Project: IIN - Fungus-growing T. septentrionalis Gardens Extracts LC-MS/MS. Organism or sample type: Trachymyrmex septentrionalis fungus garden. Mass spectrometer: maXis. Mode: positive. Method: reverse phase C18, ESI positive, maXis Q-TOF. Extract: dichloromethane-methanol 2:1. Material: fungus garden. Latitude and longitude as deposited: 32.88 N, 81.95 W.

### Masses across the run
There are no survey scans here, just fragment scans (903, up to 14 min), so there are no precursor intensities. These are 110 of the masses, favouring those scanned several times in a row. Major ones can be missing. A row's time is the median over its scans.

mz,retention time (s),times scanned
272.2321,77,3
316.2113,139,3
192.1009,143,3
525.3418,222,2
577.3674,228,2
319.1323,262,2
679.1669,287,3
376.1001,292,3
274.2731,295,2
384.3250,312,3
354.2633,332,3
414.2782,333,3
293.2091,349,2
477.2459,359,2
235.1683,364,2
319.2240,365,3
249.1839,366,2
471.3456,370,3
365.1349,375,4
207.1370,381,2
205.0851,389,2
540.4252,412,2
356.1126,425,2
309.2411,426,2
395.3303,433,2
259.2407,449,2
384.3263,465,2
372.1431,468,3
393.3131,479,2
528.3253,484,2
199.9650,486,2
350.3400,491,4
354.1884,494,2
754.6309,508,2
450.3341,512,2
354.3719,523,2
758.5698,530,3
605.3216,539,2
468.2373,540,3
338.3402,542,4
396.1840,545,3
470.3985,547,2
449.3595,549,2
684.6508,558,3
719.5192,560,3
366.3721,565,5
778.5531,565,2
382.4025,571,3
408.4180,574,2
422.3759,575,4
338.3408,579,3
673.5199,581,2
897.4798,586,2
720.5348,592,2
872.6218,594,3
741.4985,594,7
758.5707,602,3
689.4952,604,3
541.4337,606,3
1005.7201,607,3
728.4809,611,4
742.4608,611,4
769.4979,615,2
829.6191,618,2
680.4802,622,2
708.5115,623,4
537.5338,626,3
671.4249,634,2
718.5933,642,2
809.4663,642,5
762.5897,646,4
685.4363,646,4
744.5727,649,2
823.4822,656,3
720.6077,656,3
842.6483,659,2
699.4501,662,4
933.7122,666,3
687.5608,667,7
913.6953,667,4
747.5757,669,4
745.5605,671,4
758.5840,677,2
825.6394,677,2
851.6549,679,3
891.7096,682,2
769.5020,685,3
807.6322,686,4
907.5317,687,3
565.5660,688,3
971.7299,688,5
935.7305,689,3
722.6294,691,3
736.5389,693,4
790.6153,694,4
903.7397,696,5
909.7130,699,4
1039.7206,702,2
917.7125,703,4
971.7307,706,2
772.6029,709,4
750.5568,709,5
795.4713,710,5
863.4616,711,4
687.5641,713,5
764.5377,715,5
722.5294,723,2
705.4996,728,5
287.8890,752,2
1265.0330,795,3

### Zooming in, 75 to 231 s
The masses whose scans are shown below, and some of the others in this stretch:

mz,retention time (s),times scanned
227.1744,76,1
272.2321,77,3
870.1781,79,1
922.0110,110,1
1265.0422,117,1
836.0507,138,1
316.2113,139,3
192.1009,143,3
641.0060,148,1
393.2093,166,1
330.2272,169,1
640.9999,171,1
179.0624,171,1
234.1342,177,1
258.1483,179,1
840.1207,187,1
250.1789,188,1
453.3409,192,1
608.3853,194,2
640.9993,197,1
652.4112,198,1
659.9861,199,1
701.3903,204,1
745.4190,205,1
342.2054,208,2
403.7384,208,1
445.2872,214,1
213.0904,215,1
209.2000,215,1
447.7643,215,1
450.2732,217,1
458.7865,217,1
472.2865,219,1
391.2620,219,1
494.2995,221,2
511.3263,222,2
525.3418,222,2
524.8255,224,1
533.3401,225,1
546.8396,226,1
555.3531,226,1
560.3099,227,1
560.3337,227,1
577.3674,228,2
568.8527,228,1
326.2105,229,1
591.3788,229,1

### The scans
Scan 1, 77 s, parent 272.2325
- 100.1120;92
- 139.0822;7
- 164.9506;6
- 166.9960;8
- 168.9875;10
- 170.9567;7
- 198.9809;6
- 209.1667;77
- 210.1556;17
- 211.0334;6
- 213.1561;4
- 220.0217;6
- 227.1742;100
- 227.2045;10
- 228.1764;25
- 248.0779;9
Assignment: Mass differences fit C2H7N to 227.1742. Low-mass fragments fit 100.1120 C6H14N+.

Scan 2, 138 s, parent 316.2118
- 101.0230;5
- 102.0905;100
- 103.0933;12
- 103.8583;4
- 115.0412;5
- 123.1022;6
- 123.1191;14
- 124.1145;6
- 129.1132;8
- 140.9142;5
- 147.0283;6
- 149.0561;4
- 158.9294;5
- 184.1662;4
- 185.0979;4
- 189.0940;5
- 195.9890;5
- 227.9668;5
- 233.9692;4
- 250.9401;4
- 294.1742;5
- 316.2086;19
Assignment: Ion C16H30NO5+, likely [M+H]+ of C16H29NO5; structure open. This scan alone may not settle the call. Confidence 0.85.
Peak formulas, by exact mass: 316.2086 precursor | 147.0283 C5H7O5+ (C11H23N lost) | 102.0905 C5H12NO+ | 101.0230 C4H5O3+
Chance of each structure for C16H29NO5 [M+H]+: 9% COC(=O)CCC(=O)OCCN1C(C)(C)CC(O)CC1(C)C | 3% CC1(C)CC(OC(=O)CCCC(=O)O)CC(C)(C)N1CCO (in silico) | 88% none of these

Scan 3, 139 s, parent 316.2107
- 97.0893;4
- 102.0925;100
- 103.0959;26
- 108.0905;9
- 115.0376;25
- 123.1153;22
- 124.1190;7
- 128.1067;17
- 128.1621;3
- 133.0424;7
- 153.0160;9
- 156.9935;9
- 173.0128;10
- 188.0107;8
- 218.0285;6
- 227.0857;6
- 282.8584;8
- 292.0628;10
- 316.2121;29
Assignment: Ion C16H30NO5+, likely [M+H]+ of C16H29NO5; structure open. This scan alone may not settle the call. Confidence 0.83.
Peak formulas, by exact mass: 316.2121 precursor | 128.1067 C7H14NO+ (C9H16O4 lost) | 123.1153 C9H15+ (C7H15NO5 lost) | 115.0376 C5H7O3+ | 102.0925 C5H12NO+
Chance of each structure for C16H29NO5 [M+H]+: 17% COC(=O)CCC(=O)OCCN1C(C)(C)CC(O)CC1(C)C | 4% COC(=O)CCC(=O)OC1CC(C)(C)N(CCO)C(C)(C)C1 (in silico) | 79% none of these

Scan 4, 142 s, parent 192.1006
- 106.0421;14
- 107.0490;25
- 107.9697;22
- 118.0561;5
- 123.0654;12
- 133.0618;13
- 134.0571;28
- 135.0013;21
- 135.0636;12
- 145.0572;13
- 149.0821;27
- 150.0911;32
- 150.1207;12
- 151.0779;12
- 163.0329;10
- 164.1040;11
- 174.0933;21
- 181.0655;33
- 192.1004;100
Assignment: The ion is C11H14NO2+. This scan alone may not settle the call.

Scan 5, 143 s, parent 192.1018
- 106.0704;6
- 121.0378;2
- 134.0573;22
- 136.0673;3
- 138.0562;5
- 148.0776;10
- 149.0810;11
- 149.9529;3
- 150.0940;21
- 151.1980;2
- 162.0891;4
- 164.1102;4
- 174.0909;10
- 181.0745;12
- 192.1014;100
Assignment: The ion is C11H14NO2+.

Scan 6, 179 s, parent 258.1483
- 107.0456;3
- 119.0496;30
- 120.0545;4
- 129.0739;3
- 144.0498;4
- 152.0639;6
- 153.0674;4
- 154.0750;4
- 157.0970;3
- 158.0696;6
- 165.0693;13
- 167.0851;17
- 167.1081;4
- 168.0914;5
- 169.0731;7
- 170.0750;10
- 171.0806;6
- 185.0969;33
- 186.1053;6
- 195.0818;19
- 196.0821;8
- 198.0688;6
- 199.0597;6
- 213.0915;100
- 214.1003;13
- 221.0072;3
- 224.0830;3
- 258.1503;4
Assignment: The ion is C16H20NO2+. Confidence 1.00.
Peak formulas, by exact mass: 258.1503 precursor | 213.0915 C14H13O2+ (C2H7N lost) | 195.0818 C14H11O+ | 185.0969 C13H13O+ (C3H7NO lost) | 171.0806 C12H11O+ (C4H9NO lost) | 167.0851 C13H11+ (C3H9NO2 lost) | 165.0693 C13H9+ | 119.0496 C8H7O+ (C8H13NO lost)

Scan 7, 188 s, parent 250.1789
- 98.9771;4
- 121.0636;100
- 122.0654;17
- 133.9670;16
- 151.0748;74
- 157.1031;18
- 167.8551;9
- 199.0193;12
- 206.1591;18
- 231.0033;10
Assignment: Tentative composition C15H24NO2+. Confidence 0.50.
Peak formulas, by exact mass: 151.0748 C9H11O2+ (C6H13N lost) | 121.0636 C8H9O+ (C7H15NO lost)

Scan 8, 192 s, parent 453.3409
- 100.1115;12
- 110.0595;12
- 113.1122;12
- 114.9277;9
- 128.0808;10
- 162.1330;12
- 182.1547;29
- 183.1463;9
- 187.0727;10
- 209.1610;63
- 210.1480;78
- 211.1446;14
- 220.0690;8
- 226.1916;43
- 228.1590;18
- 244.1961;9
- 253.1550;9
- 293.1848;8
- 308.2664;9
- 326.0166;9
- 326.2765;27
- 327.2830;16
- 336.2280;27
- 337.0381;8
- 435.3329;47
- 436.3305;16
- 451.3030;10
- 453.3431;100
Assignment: The ion is C24H45N4O4+. Confidence 0.99. Likely class: Lactams.
Peak formulas, by exact mass: 453.3431 precursor | 435.3329 C24H43N4O3+ (H2O lost) | 336.2280 C18H30N3O3+ (C6H15NO lost) | 293.1848 C16H25N2O3+ (C8H20N2O lost) | 253.1550 C13H21N2O3+ | 228.1590 C12H22NO3+ | 226.1916 C12H24N3O+ | 211.1446 C11H19N2O2+ | 210.1480 C12H20NO2+ | 209.1610 C7H21N4O3+ | 187.0727 C7H11N2O4+ | 182.1547 C11H20NO+ | 128.0808 C5H10N3O+ | 110.0595 C6H8NO+ | 100.1115 C6H14N+

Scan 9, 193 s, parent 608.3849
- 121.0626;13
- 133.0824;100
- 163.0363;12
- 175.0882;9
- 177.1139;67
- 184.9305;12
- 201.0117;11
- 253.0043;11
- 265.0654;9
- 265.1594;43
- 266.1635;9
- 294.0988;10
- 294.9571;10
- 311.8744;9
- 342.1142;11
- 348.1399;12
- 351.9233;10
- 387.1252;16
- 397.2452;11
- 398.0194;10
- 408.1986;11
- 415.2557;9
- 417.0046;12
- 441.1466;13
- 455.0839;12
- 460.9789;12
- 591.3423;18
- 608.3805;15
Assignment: Tentative composition C26H58NO14+. Some main peaks are unassigned, so the spectrum may be mixed.

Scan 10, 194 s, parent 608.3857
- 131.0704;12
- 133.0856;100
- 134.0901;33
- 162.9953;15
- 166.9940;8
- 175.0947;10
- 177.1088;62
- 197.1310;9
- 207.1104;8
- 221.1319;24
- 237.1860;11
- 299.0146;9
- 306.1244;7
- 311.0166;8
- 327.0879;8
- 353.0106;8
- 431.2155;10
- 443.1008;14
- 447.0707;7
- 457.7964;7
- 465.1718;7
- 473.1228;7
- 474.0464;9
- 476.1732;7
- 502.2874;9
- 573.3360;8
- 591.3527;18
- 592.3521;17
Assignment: C26H54O14, seen as [M+NH4]+; assigned to HO-PEG13-OH, OCCOCCOCCOCCOCCOCCOCCOCCOCCOCCOCCOCCOCCO. Confidence 1.00. Likely class: Organooxygen compounds.
Peak formulas, by exact mass: 592.3521 C25H54NO14+ (CH4 lost) | 237.1860 C15H25O2+ | 221.1319 C17H17+ | 197.1310 C15H17+ | 133.0856 C6H13O3+ from *CCOCCOCCO | 131.0704 C6H11O3+
Chance of each structure for C26H54O14 [M+NH4]+: 100% HO-PEG13-OH, OCCOCCOCCOCCOCCOCCOCCOCCOCCOCCOCCOCCOCCO | 0% none of these

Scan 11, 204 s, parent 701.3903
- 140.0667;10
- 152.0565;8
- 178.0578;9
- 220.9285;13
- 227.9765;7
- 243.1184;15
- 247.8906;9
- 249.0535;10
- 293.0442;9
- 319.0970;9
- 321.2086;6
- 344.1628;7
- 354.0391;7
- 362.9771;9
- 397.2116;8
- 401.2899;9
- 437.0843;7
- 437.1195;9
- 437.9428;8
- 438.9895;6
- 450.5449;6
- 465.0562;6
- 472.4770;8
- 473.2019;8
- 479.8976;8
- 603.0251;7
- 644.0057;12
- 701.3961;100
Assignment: Tentative composition C30H62NaO16+. This ion alone may not settle the call.

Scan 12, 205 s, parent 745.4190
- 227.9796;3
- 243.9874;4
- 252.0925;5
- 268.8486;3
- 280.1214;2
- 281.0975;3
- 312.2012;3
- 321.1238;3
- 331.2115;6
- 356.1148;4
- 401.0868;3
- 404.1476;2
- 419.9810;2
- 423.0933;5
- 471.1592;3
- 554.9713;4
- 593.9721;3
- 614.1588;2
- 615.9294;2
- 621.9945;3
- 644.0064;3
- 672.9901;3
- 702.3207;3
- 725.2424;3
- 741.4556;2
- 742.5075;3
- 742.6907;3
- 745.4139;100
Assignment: Tentative composition C32H66NaO17+. This ion alone may not settle the call.

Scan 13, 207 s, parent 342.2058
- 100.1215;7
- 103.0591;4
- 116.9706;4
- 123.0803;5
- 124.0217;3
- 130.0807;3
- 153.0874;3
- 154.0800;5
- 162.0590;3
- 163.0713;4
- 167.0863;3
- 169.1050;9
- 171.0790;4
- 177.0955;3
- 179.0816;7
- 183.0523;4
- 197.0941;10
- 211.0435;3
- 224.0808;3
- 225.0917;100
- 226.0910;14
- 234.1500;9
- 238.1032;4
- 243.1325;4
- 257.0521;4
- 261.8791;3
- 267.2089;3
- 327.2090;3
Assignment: Tentative composition C21H28NO3+. Confidence 0.86.
Peak formulas, by exact mass: 234.1500 C14H20NO2+ (C7H8O lost) | 225.0917 C15H13O2+ (C6H15NO lost) | 123.0803 C8H11O+

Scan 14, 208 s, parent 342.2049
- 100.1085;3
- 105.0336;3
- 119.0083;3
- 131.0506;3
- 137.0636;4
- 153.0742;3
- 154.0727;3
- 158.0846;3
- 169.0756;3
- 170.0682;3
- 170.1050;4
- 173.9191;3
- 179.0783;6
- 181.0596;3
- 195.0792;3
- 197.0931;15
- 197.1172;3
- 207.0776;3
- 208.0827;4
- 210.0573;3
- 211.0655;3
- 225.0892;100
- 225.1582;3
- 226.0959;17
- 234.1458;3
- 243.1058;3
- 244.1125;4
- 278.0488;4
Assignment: Tentative composition C21H28NO3+. This scan alone may not settle the call. Confidence 0.84.
Peak formulas, by exact mass: 244.1125 C18H14N+ | 225.0892 C15H13O2+ (C6H15NO lost)

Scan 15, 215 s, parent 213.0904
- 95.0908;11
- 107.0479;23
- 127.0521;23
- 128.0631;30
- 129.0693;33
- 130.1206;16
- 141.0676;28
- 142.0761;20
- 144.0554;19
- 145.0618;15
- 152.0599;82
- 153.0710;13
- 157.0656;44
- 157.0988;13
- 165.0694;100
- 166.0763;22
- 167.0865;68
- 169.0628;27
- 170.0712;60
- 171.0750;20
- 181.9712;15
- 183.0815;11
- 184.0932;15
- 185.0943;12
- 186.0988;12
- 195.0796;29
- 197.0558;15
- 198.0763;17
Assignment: The ion is C14H13O2+. Confidence 1.00.
Peak formulas, by exact mass: 195.0796 C14H11O+ (H2O lost) | 183.0815 C13H11O+ (CH2O lost) | 167.0865 C13H11+ (CH2O2 lost) | 165.0694 C13H9+ (CH4O2 lost) | 157.0656 C11H9O+ (C3H4O lost) | 153.0710 C12H9+ (C2H4O2 lost) | 129.0693 C10H9+ (C4H4O2 lost) | 107.0479 C7H7O+ (C7H6O lost)

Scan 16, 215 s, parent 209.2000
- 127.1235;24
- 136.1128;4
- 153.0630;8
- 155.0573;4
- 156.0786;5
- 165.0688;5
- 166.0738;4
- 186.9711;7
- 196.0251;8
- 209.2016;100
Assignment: Low-mass fragments fit 136.1128 C9H14N+, 127.1235 C7H15N2+.

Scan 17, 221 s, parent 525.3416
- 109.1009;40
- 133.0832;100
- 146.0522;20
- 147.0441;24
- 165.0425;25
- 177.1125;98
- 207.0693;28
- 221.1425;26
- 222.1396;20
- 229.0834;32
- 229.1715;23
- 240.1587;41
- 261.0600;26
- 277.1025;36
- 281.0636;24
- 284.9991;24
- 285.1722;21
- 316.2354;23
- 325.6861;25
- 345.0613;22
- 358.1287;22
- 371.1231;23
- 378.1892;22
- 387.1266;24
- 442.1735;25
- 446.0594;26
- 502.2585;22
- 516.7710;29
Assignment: Tentative composition C29H49O8+. This scan alone may not settle the call. Some main peaks are unassigned, so the spectrum may be mixed.

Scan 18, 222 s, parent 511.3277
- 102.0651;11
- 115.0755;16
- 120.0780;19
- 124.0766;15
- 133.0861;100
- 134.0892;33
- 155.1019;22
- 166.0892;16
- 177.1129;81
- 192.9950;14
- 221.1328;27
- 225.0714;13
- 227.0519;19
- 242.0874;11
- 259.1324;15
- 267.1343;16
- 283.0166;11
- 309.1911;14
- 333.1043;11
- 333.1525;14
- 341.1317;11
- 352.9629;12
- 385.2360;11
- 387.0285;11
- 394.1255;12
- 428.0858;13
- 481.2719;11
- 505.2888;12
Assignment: Low-mass fragments fit 124.0766 C7H10NO+, 102.0651 C3H8N3O+.

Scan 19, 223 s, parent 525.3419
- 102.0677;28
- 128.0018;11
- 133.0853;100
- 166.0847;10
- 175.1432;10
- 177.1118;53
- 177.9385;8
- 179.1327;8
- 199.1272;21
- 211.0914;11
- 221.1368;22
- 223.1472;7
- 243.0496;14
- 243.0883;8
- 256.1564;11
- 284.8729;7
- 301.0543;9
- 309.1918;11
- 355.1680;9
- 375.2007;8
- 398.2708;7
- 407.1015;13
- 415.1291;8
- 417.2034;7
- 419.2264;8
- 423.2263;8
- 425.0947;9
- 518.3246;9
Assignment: Tentative composition C29H49O8+. Confidence 0.73.
Peak formulas, by exact mass: 375.2007 C18H31O8+ (C11H18 lost) | 309.1918 C14H29O7+ | 243.0496 C10H11O7+ | 223.1472 C17H19+

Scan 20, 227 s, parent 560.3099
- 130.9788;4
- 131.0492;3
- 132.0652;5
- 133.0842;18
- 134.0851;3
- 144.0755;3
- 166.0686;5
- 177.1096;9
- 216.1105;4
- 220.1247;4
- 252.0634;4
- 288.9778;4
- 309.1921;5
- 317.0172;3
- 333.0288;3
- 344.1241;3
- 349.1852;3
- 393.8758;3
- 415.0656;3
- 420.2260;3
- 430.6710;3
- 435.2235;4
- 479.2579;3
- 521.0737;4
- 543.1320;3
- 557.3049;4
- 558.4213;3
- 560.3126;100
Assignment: Low-mass fragments fit 144.0755 C5H10N3O2+, 132.0652 C5H10NO3+.

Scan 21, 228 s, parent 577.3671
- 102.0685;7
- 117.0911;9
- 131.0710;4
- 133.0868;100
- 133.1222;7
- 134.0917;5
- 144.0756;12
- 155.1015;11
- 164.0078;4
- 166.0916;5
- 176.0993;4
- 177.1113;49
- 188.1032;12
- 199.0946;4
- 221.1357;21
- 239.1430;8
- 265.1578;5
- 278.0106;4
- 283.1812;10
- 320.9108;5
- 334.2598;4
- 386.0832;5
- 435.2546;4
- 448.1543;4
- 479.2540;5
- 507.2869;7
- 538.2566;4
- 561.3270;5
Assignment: Low-mass fragments fit 144.0756 C5H10N3O2+, 133.1222 C7H17O2+.

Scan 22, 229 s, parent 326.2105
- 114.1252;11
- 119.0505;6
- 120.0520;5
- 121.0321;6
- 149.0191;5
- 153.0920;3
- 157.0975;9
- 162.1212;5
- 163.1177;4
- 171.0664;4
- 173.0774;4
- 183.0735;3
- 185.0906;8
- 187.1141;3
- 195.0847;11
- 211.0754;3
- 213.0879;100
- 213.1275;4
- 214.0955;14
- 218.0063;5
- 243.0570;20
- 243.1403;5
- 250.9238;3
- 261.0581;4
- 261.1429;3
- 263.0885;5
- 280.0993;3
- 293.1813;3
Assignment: Tentative composition C21H28NO2+. Some main peaks are unassigned, so the spectrum may be mixed.

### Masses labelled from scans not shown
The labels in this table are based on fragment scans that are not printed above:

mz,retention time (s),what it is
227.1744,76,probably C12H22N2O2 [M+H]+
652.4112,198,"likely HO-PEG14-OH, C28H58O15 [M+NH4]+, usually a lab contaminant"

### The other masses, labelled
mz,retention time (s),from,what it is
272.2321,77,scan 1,not assigned
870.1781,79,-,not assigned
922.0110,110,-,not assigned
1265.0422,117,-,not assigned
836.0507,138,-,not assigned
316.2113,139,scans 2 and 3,probably C16H29NO5 [M+H]+
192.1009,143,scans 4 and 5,probably C11H14NO2+
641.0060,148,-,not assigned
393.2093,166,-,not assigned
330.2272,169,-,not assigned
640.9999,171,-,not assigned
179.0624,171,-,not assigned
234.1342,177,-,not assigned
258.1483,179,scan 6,C16H20NO2+
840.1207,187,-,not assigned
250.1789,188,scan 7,tentatively C15H24NO2+
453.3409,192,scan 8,C24H45N4O4+
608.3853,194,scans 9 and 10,"HO-PEG13-OH, C26H54O14 [M+NH4]+, usually a lab contaminant"
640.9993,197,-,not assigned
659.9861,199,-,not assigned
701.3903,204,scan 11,tentatively C30H62NaO16+
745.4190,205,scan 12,tentatively C32H66NaO17+
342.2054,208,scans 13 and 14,tentatively C21H28NO3+
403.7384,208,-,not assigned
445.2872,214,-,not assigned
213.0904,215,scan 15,C14H13O2+
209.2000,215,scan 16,not assigned
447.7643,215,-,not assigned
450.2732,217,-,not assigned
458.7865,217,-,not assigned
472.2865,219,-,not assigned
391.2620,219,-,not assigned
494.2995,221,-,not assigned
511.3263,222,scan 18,not assigned
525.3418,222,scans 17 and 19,tentatively C29H49O8+ (the spectrum may be mixed)
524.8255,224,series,"likely an ethoxylated polymer, in a series with steps of C2H4O"
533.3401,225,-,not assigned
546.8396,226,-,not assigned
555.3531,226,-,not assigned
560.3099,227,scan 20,not assigned
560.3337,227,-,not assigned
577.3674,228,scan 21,not assigned
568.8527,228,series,"likely an ethoxylated polymer, in a series with steps of C2H4O"
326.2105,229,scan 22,tentatively C21H28NO2+ (the spectrum may be mixed)
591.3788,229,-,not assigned